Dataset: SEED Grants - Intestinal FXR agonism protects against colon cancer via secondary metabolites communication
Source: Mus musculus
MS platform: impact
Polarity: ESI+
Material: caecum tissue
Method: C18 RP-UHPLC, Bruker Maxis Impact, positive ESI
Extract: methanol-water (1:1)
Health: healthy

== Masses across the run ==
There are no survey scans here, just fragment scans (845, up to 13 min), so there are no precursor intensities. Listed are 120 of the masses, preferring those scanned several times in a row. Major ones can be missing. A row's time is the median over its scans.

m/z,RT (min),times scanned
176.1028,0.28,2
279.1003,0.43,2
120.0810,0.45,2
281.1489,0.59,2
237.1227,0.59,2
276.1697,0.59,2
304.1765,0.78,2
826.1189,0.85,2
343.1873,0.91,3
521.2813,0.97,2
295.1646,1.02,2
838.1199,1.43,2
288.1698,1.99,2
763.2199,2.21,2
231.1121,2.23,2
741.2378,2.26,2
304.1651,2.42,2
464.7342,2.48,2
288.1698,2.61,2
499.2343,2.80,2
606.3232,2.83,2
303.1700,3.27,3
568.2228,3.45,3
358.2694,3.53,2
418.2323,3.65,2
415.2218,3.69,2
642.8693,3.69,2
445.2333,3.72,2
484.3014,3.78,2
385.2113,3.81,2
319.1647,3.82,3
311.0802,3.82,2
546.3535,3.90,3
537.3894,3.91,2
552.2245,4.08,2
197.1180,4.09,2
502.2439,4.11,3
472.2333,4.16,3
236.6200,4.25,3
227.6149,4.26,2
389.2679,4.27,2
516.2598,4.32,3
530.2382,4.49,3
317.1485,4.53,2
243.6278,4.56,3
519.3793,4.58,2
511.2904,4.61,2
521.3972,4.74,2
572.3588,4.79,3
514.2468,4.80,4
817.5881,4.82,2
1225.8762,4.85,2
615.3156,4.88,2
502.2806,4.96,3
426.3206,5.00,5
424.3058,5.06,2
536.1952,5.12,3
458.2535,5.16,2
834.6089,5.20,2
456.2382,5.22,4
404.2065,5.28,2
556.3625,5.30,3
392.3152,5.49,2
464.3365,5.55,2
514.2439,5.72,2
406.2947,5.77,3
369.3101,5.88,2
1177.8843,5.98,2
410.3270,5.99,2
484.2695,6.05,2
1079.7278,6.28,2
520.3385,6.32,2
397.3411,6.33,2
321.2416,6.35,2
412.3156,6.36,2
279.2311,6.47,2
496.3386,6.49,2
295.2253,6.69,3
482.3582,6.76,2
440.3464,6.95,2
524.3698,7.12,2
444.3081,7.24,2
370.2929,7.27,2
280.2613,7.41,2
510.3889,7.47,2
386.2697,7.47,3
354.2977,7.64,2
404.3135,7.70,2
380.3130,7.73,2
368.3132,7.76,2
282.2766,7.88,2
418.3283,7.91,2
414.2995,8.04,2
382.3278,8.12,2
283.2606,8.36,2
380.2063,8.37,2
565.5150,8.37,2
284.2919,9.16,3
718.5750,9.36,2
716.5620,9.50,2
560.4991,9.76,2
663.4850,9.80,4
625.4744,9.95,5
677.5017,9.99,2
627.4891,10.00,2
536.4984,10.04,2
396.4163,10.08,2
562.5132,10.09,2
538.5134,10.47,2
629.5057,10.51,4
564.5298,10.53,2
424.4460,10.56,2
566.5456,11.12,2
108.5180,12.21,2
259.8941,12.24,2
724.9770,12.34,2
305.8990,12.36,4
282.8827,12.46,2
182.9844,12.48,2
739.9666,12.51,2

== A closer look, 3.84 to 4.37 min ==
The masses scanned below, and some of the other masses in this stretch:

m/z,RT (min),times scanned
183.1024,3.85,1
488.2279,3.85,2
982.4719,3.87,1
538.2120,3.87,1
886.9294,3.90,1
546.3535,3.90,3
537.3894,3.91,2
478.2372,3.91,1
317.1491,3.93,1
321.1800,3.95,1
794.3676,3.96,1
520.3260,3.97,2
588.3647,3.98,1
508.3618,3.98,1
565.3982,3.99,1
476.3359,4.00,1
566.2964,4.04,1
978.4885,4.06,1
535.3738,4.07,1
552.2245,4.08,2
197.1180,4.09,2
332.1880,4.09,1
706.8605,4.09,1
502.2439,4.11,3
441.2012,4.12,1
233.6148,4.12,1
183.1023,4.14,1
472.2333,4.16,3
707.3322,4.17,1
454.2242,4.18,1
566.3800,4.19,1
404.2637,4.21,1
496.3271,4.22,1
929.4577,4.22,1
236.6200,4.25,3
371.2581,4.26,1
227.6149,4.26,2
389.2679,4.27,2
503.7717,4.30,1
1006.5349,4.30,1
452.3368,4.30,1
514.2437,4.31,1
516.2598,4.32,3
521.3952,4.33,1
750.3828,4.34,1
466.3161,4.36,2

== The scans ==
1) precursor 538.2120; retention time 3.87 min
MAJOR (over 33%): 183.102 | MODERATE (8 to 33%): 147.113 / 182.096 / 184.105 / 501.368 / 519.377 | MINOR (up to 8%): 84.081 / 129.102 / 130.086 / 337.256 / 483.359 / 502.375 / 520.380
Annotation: Tentative composition C22H36NO14+. A better scan would help confirm this. Confidence 0.83.
Peak assignments:
- m/z 182.096 C13H12N+
- m/z 183.102 C10H15O3+

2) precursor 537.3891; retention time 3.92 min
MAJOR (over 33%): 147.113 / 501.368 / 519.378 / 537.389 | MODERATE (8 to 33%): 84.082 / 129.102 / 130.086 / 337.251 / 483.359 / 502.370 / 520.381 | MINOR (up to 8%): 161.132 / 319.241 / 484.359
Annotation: Ion C30H53N2O6+, likely [M+H]+ of C30H52N2O6; structure open. Confidence 0.98.
Peak assignments:
- m/z 84.082 C5H10N+
- m/z 129.102 C6H13N2O+
- m/z 130.086 C6H12NO2+
- m/z 147.113 C6H15N2O2+
- m/z 161.132 C12H17+
- m/z 483.359 C30H47N2O3+ (loss of 3 H2O)
- m/z 501.368 C30H49N2O4+ (loss of 2 H2O)
- m/z 519.378 C30H51N2O5+ (loss of H2O)
- m/z 537.389 precursor

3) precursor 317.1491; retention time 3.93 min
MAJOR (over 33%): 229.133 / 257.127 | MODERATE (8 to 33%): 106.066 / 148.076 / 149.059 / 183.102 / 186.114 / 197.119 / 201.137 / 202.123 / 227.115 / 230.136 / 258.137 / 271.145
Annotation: Ion C17H21N2O4+, likely [M+H]+ of C17H20N2O4; structure open. Confidence 0.91.
Peak assignments:
- m/z 106.066 C7H8N+
- m/z 148.076 C9H10NO+
- m/z 149.059 C9H9O2+
- m/z 183.102 C10H15O3+
- m/z 197.119 C11H17O3+
- m/z 201.137 C13H17N2+
- m/z 202.123 C13H16NO+
- m/z 229.133 C14H17N2O+ (loss of C3H4O3)
- m/z 257.127 C15H17N2O2+ (loss of C2H4O2)
- m/z 271.145 C16H19N2O2+ (loss of CH2O2)

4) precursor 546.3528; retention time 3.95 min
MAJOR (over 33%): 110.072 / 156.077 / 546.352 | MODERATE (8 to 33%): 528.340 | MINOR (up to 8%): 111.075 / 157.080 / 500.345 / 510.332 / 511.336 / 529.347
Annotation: Ion C30H48N3O6+, likely [M+H]+ of C30H47N3O6; structure open. Confidence 0.98. Likely class: Steroids and steroid derivatives.
Peak assignments:
- m/z 110.072 C5H8N3+
- m/z 156.077 C6H10N3O2+
- m/z 510.332 C30H44N3O4+ (loss of 2 H2O)
- m/z 528.340 C30H46N3O5+ (loss of H2O)
- m/z 546.352 precursor
Ranked candidates for C30H47N3O6 [M+H]+:
- His-CA, CC(CCC(=O)NC(Cc1cnc[nH]1)C(=O)O)C1CCC2C3C(O)CC4CC(O)CCC4(C)C3CC(O)C12C: 0.14
- His-bMCA, CC(CCC(=O)NC(Cc1cnc[nH]1)C(=O)O)C1CCC2C3C(O)C(O)C4CC(O)CCC4(C)C3CCC12C (in silico): 0.08
- not listed: 0.78

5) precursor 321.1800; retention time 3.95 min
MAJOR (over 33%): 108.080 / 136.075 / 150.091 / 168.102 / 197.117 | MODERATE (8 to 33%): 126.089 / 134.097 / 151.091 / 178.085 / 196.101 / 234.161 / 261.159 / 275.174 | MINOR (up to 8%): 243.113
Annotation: Ion C17H25N2O4+, likely [M+H]+ of C17H24N2O4; structure open. Confidence 0.86.
Peak assignments:
- m/z 108.080 C7H10N+
- m/z 126.089 C7H12NO+
- m/z 134.097 C9H12N+
- m/z 136.075 C8H10NO+
- m/z 150.091 C9H12NO+
- m/z 168.102 C9H14NO2+
- m/z 178.085 C10H12NO2+
- m/z 197.117 C11H17O3+
- m/z 243.113 C14H15N2O2+
- m/z 261.159 C15H21N2O2+ (loss of C2H4O2)
- m/z 275.174 C16H23N2O2+ (loss of CH2O2)

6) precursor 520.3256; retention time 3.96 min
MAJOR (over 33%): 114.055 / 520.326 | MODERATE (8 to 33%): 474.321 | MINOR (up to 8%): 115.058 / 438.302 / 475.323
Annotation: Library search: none. Formula: undetermined. Neutral losses: CH2O2 to 474.321. Low-mass fragments fit 114.055 C5H8NO2+.

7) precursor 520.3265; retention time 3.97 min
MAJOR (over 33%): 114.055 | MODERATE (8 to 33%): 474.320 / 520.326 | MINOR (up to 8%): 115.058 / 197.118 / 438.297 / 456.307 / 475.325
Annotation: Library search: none. Formula: undetermined. Neutral losses: CH2O2 to 474.320. Low-mass fragments fit 114.055 C5H8NO2+.

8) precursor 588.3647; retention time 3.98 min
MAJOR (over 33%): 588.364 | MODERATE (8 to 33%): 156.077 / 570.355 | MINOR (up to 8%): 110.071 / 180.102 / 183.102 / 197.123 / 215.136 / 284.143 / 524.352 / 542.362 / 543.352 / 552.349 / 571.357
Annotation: Tentative composition C32H50N3O7+. Confidence 0.76.
Peak assignments:
- m/z 110.071 C5H8N3+
- m/z 156.077 C6H10N3O2+
- m/z 180.102 C10H14NO2+
- m/z 183.102 C10H15O3+
- m/z 524.352 C31H46N3O4+ (loss of CH2O2 + H2O)
- m/z 542.362 C31H48N3O5+ (loss of CH2O2)
- m/z 570.355 C32H48N3O6+ (loss of H2O)
- m/z 588.364 precursor
Ranked candidates for C32H49N3O7 [M+H]+:
- CC(=CC(O)C(CN=C(N)N)C(C)C1CC(O)C2(C)C3=C(C(=O)CC12C)C1(C)CCC(=O)C(C)(C)C1CC3O)C(=O)O: 0.11
- not listed: 0.89

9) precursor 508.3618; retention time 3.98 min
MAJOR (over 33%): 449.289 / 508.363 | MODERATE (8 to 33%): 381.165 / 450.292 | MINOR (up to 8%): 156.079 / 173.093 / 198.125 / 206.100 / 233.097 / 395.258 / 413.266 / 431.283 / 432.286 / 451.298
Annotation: Tentative composition C29H50NO6+. A better scan would help confirm this. Confidence 0.76.
Peak assignments:
- m/z 449.289 C26H41O6+ (loss of C3H9N)
- m/z 508.363 precursor

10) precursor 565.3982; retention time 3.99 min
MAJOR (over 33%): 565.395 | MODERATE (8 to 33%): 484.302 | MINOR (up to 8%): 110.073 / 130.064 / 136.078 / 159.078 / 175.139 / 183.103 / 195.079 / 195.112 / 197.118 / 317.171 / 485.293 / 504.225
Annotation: Ion formula C30H53N4O6+; adduct and structure open. Confidence 0.91. Likely class: Steroids and steroid derivatives. A better scan would help confirm this.
Peak assignments:
- m/z 130.064 C9H8N+
- m/z 183.103 C10H15O3+
- m/z 195.112 C10H15N2O2+
- m/z 197.118 C11H17O3+
- m/z 565.395 precursor

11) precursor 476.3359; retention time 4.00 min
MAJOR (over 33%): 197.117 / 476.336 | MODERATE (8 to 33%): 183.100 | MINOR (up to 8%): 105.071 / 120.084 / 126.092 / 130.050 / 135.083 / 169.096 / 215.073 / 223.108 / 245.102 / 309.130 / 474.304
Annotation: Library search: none. Formula: undetermined. Low-mass fragments fit 130.050 C5H8NO3+.

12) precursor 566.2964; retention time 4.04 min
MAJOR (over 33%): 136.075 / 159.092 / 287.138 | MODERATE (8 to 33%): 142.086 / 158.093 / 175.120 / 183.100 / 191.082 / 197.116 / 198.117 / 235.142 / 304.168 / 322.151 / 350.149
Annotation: Ion C30H40N5O6+, likely [M+H]+ of C30H39N5O6; structure open. A better scan would help confirm this. Confidence 0.89.
Peak assignments:
- m/z 136.075 C8H10NO+
- m/z 142.086 C7H12NO2+
- m/z 158.093 C6H12N3O2+
- m/z 159.092 C10H11N2+
- m/z 183.100 C10H15O3+
- m/z 191.082 C10H11N2O2+
- m/z 197.116 C11H17O3+
- m/z 235.142 C13H19N2O2+
- m/z 287.138 C16H19N2O3+
- m/z 322.151 C14H20N5O4+
- m/z 350.149 C20H20N3O3+
Ranked candidates for C30H39N5O6 [M+H]+:
- CC(C)C(N)C(=O)NC(Cc1ccc(O)cc1)C(=O)NC(Cc1c[nH]c2ccccc12)C(=O)NC(C(=O)O)C(C)C (in silico): 0.15
- not listed: 0.85

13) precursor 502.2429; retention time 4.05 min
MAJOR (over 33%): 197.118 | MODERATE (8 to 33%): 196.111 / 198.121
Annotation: Tentative composition C27H36NO8+. A better scan would help confirm this. Confidence 0.77.
Peak assignments:
- m/z 196.111 C14H14N+
- m/z 197.118 C11H17O3+

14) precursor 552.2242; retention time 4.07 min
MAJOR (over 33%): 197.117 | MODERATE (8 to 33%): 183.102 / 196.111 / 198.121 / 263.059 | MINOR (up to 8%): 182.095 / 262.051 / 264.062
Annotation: Tentative composition C23H38NO14+. A better scan would help confirm this. Confidence 0.75.
Peak assignments:
- m/z 183.102 C10H15O3+
- m/z 196.111 C14H14N+
- m/z 197.117 C11H17O3+
- m/z 263.059 C6H15O11+

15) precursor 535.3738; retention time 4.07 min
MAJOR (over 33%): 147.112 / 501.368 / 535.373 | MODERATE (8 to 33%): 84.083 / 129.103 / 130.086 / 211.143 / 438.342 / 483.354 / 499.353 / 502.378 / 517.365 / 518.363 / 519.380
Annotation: Ion formula C30H51N2O6+; adduct and structure open. Confidence 0.94. Likely class: Steroids and steroid derivatives.
Peak assignments:
- m/z 129.103 C6H13N2O+
- m/z 130.086 C6H12NO2+
- m/z 147.112 C6H15N2O2+
- m/z 211.143 C11H19N2O2+
- m/z 499.353 C30H47N2O4+ (loss of 2 H2O)
- m/z 517.365 C30H49N2O5+ (loss of H2O)
- m/z 535.373 precursor

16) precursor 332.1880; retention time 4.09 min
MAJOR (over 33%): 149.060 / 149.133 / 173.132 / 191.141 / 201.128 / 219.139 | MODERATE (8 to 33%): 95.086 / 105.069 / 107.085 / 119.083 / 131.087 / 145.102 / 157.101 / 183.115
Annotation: Tentative composition C16H30NO4S+. A better scan would help confirm this. Confidence 0.89.
Peak assignments:
- m/z 95.086 C7H11+
- m/z 105.069 C8H9+
- m/z 107.085 C8H11+
- m/z 131.087 C10H11+
- m/z 145.102 C11H13+
- m/z 149.060 C9H9O2+
- m/z 149.133 C11H17+
- m/z 157.101 C12H13+
- m/z 173.132 C13H17+
- m/z 183.115 C14H15+
- m/z 191.141 C13H19O+
- m/z 201.128 C14H17O+

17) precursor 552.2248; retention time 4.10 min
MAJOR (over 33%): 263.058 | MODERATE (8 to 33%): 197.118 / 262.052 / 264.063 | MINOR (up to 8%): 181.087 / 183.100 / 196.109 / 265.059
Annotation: Tentative composition C23H38NO14+. A better scan would help confirm this. Confidence 0.75.
Peak assignments:
- m/z 197.118 C11H17O3+
- m/z 263.058 C6H15O11+

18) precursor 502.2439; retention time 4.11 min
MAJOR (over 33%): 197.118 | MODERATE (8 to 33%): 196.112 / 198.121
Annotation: Tentative composition C27H36NO8+. A better scan would help confirm this. Confidence 0.77.
Peak assignments:
- m/z 196.112 C14H14N+
- m/z 197.118 C11H17O3+

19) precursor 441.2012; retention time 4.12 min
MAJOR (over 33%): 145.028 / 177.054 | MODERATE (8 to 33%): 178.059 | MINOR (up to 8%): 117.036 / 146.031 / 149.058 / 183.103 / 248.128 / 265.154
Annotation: Level 3: C24H28N2O6 | [M+H]+ | Diferuloyl putrescine or isomer | COc1cc(C=CC(=O)NCCCCNC(=O)C=Cc2ccc(O)c(OC)c2)ccc1O.
Peak assignments:
- m/z 145.028 C9H5O2+
- m/z 149.058 C9H9O2+
- m/z 177.054 C10H9O3+
- m/z 248.128 C14H18NO3+
- m/z 265.154 C14H21N2O3+

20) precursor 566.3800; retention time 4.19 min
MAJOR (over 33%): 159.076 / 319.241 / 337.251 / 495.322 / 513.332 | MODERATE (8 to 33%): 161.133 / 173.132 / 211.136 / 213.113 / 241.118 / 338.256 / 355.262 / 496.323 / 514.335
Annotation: Ion C30H52N3O7+, likely [M+H]+ of C30H51N3O7; structure open. Confidence 0.80.
Peak assignments:
- m/z 159.076 C6H11N2O3+
- m/z 161.133 C12H17+
- m/z 173.132 C13H17+
- m/z 213.113 C11H17O4+
- m/z 241.118 C11H17N2O4+
- m/z 337.251 C19H33N2O3+
- m/z 355.262 C24H35O2+
- m/z 495.322 C30H43N2O4+
- m/z 513.332 C30H45N2O5+ (loss of 2 H2O + NH3)

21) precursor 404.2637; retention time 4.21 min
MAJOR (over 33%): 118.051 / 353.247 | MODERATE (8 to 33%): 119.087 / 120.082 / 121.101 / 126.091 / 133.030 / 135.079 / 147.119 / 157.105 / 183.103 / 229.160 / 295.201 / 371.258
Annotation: Tentative composition C20H38NO7+. The call may need more than this one scan. Confidence 0.66.
Peak assignments:
- m/z 118.051 C4H8NO3+
- m/z 120.082 C8H10N+
- m/z 121.101 C9H13+
- m/z 126.091 C7H12NO+
- m/z 135.079 C9H11O+
Ranked candidates for C20H37NO7 [M+H]+:
- O=C(O)CCCCCCCC(O)C(O)CCCCCCCC(=O)NCC(=O)O (in silico): 0.12
- not listed: 0.88

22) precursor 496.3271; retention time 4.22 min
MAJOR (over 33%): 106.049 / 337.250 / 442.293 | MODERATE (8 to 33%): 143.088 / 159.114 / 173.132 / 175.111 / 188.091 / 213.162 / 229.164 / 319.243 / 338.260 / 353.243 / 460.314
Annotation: Ion formula C27H46NO7+; adduct and structure open. Confidence 0.99. Likely class: Steroids and steroid derivatives.
Peak assignments:
- m/z 106.049 C3H8NO3+
- m/z 173.132 C13H17+
- m/z 175.111 C12H15O+
- m/z 188.091 C8H14NO4+
- m/z 213.162 C16H21+
- m/z 319.243 C24H31+
- m/z 337.250 C24H33O+
- m/z 353.243 C24H33O2+
- m/z 442.293 C27H40NO4+ (loss of 3 H2O)

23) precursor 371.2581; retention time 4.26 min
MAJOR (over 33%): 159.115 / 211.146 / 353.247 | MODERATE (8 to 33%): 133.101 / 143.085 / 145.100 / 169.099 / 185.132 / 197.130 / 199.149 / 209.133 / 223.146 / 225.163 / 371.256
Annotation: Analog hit: cholic acid | CC(CCC(=O)O)C1CCC2C3C(O)CC4CC(O)CCC4(C)C3CC(O)C12C | [M+H-2H2O]+ | delta -2.0157 | -H2. Ion formula C24H35O3+. The scaffold is a hypothesis.
Peak assignments:
- m/z 133.101 C10H13+
- m/z 143.085 C11H11+
- m/z 145.100 C11H13+
- m/z 159.115 C12H15+
- m/z 169.099 C13H13+
- m/z 185.132 C14H17+
- m/z 197.130 C15H17+
- m/z 199.149 C15H19+
- m/z 209.133 C16H17+
- m/z 211.146 C16H19+
- m/z 223.146 C17H19+
- m/z 225.163 C17H21+
- m/z 353.247 C24H33O2+ (loss of H2O)
- m/z 371.256 precursor

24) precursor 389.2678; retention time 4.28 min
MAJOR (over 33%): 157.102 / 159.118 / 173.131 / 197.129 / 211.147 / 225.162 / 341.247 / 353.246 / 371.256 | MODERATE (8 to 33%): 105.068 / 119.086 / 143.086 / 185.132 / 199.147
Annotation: Ion formula C24H37O4+; adduct and structure open. Confidence 0.99. Likely class: Steroids and steroid derivatives.
Peak assignments:
- m/z 105.068 C8H9+
- m/z 119.086 C9H11+
- m/z 143.086 C11H11+
- m/z 157.102 C12H13+
- m/z 173.131 C13H17+
- m/z 185.132 C14H17+
- m/z 199.147 C15H19+
- m/z 211.147 C16H19+
- m/z 225.162 C17H21+
- m/z 341.247 C23H33O2+ (loss of CH4O2)
- m/z 353.246 C24H33O2+ (loss of 2 H2O)
- m/z 371.256 C24H35O3+ (loss of H2O)

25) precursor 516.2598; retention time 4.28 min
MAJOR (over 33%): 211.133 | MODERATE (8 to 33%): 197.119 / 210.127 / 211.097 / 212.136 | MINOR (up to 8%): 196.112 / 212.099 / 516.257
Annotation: Tentative composition C28H38NO8+. A better scan would help confirm this. Confidence 0.73.
Peak assignments:
- m/z 196.112 C14H14N+
- m/z 210.127 C15H16N+
- m/z 211.097 C11H15O4+
- m/z 211.133 C12H19O3+
- m/z 516.257 precursor

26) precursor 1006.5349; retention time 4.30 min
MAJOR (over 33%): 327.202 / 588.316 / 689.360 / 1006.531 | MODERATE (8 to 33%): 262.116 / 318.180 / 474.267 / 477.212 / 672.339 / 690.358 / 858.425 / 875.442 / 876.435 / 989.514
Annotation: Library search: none. Formula: undetermined. Neutral losses: NH3 to 989.514.

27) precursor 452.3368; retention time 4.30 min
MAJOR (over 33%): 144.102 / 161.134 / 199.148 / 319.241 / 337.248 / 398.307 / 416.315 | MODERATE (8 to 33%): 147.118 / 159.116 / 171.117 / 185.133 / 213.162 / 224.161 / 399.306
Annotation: Ion C26H46NO5+, likely [M+H]+ of C26H45NO5; structure open. Confidence 0.94. Likely class: Steroids and steroid derivatives.
Peak assignments:
- m/z 144.102 C7H14NO2+
- m/z 147.118 C11H15+
- m/z 159.116 C12H15+
- m/z 171.117 C13H15+
- m/z 185.133 C14H17+
- m/z 199.148 C15H19+
- m/z 213.162 C16H21+
- m/z 319.241 C24H31+
- m/z 398.307 C26H40NO2+ (loss of 3 H2O)
- m/z 399.306 C23H43O5+ (loss of C3H3N)
- m/z 416.315 C26H42NO3+ (loss of 2 H2O)

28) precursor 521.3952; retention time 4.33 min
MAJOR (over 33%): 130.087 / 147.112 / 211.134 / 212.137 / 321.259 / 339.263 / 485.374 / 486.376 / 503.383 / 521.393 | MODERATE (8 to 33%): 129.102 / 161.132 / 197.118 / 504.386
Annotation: Level 3: C30H52N2O5 | [M+H]+ | Lys-CDCA or isomer | CC(CCC(=O)NC(CCCCN)C(=O)O)C1CCC2C3C(O)CC4CC(O)CCC4(C)C3CCC12C Ambiguous: Lys-HDCA (CC(CCC(=O)NC(CCCCN)C(=O)O)C1CCC2C3CC(O)C4CC(O)CCC4(C)C3CCC12C) fits too.
Peak assignments:
- m/z 129.102 C6H13N2O+
- m/z 130.087 C6H12NO2+
- m/z 147.112 C6H15N2O2+
- m/z 161.132 C12H17+
- m/z 485.374 C30H49N2O3+ (loss of 2 H2O)
- m/z 503.383 C30H51N2O4+ (loss of H2O)
- m/z 521.393 precursor

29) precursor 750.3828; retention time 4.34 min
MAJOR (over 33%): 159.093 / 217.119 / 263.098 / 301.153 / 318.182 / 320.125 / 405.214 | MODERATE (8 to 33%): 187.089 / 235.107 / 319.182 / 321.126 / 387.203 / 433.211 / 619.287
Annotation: Ion C38H52N7O9+, likely [M+H]+ of C38H51N7O9; structure open. Confidence 0.85. Likely class: Polypeptides.
Peak assignments:
- m/z 235.107 C12H15N2O3+
- m/z 263.098 C8H15N4O6+
- m/z 301.153 C17H21N2O3+
- m/z 319.182 C21H23N2O+

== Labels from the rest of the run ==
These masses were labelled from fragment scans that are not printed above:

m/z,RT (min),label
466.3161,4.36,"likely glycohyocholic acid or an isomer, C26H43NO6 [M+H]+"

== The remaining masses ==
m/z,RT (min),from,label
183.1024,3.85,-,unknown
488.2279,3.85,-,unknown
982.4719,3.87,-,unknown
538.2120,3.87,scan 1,tentatively C22H36NO14+
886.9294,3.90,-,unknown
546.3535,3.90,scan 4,probably C30H47N3O6 [M+H]+
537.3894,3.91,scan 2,probably C30H52N2O6 [M+H]+
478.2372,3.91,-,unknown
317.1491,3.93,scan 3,probably C17H20N2O4 [M+H]+
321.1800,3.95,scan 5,probably C17H24N2O4 [M+H]+
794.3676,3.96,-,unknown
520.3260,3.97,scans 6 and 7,unknown
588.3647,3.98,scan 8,tentatively C32H50N3O7+
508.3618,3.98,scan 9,tentatively C29H50NO6+
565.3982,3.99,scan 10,probably C30H53N4O6+
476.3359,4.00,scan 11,unknown
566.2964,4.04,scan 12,probably C30H39N5O6 [M+H]+
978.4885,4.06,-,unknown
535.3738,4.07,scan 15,C30H51N2O6+
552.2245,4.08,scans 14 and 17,tentatively C23H38NO14+
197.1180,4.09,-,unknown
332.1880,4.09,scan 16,tentatively C16H30NO4S+
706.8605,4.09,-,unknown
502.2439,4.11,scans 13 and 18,tentatively C27H36NO8+
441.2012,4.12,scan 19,"tentatively Diferuloyl putrescine or an isomer, C24H28N2O6 [M+H]+"
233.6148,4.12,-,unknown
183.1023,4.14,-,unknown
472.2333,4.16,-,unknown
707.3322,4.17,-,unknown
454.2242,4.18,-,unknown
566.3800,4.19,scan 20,probably C30H51N3O7 [M+H]+
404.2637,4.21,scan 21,tentatively C20H38NO7+
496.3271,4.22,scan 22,C27H46NO7+
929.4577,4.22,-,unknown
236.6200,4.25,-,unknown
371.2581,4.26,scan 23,C24H35O3+
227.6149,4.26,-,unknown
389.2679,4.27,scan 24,C24H37O4+
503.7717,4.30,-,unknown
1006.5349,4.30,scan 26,unknown
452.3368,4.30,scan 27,probably C26H45NO5 [M+H]+
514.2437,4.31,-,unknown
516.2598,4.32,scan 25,tentatively C28H38NO8+
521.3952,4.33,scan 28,"tentatively Lys-CDCA or an isomer, C30H52N2O5 [M+H]+"
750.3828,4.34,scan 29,probably C38H51N7O9 [M+H]+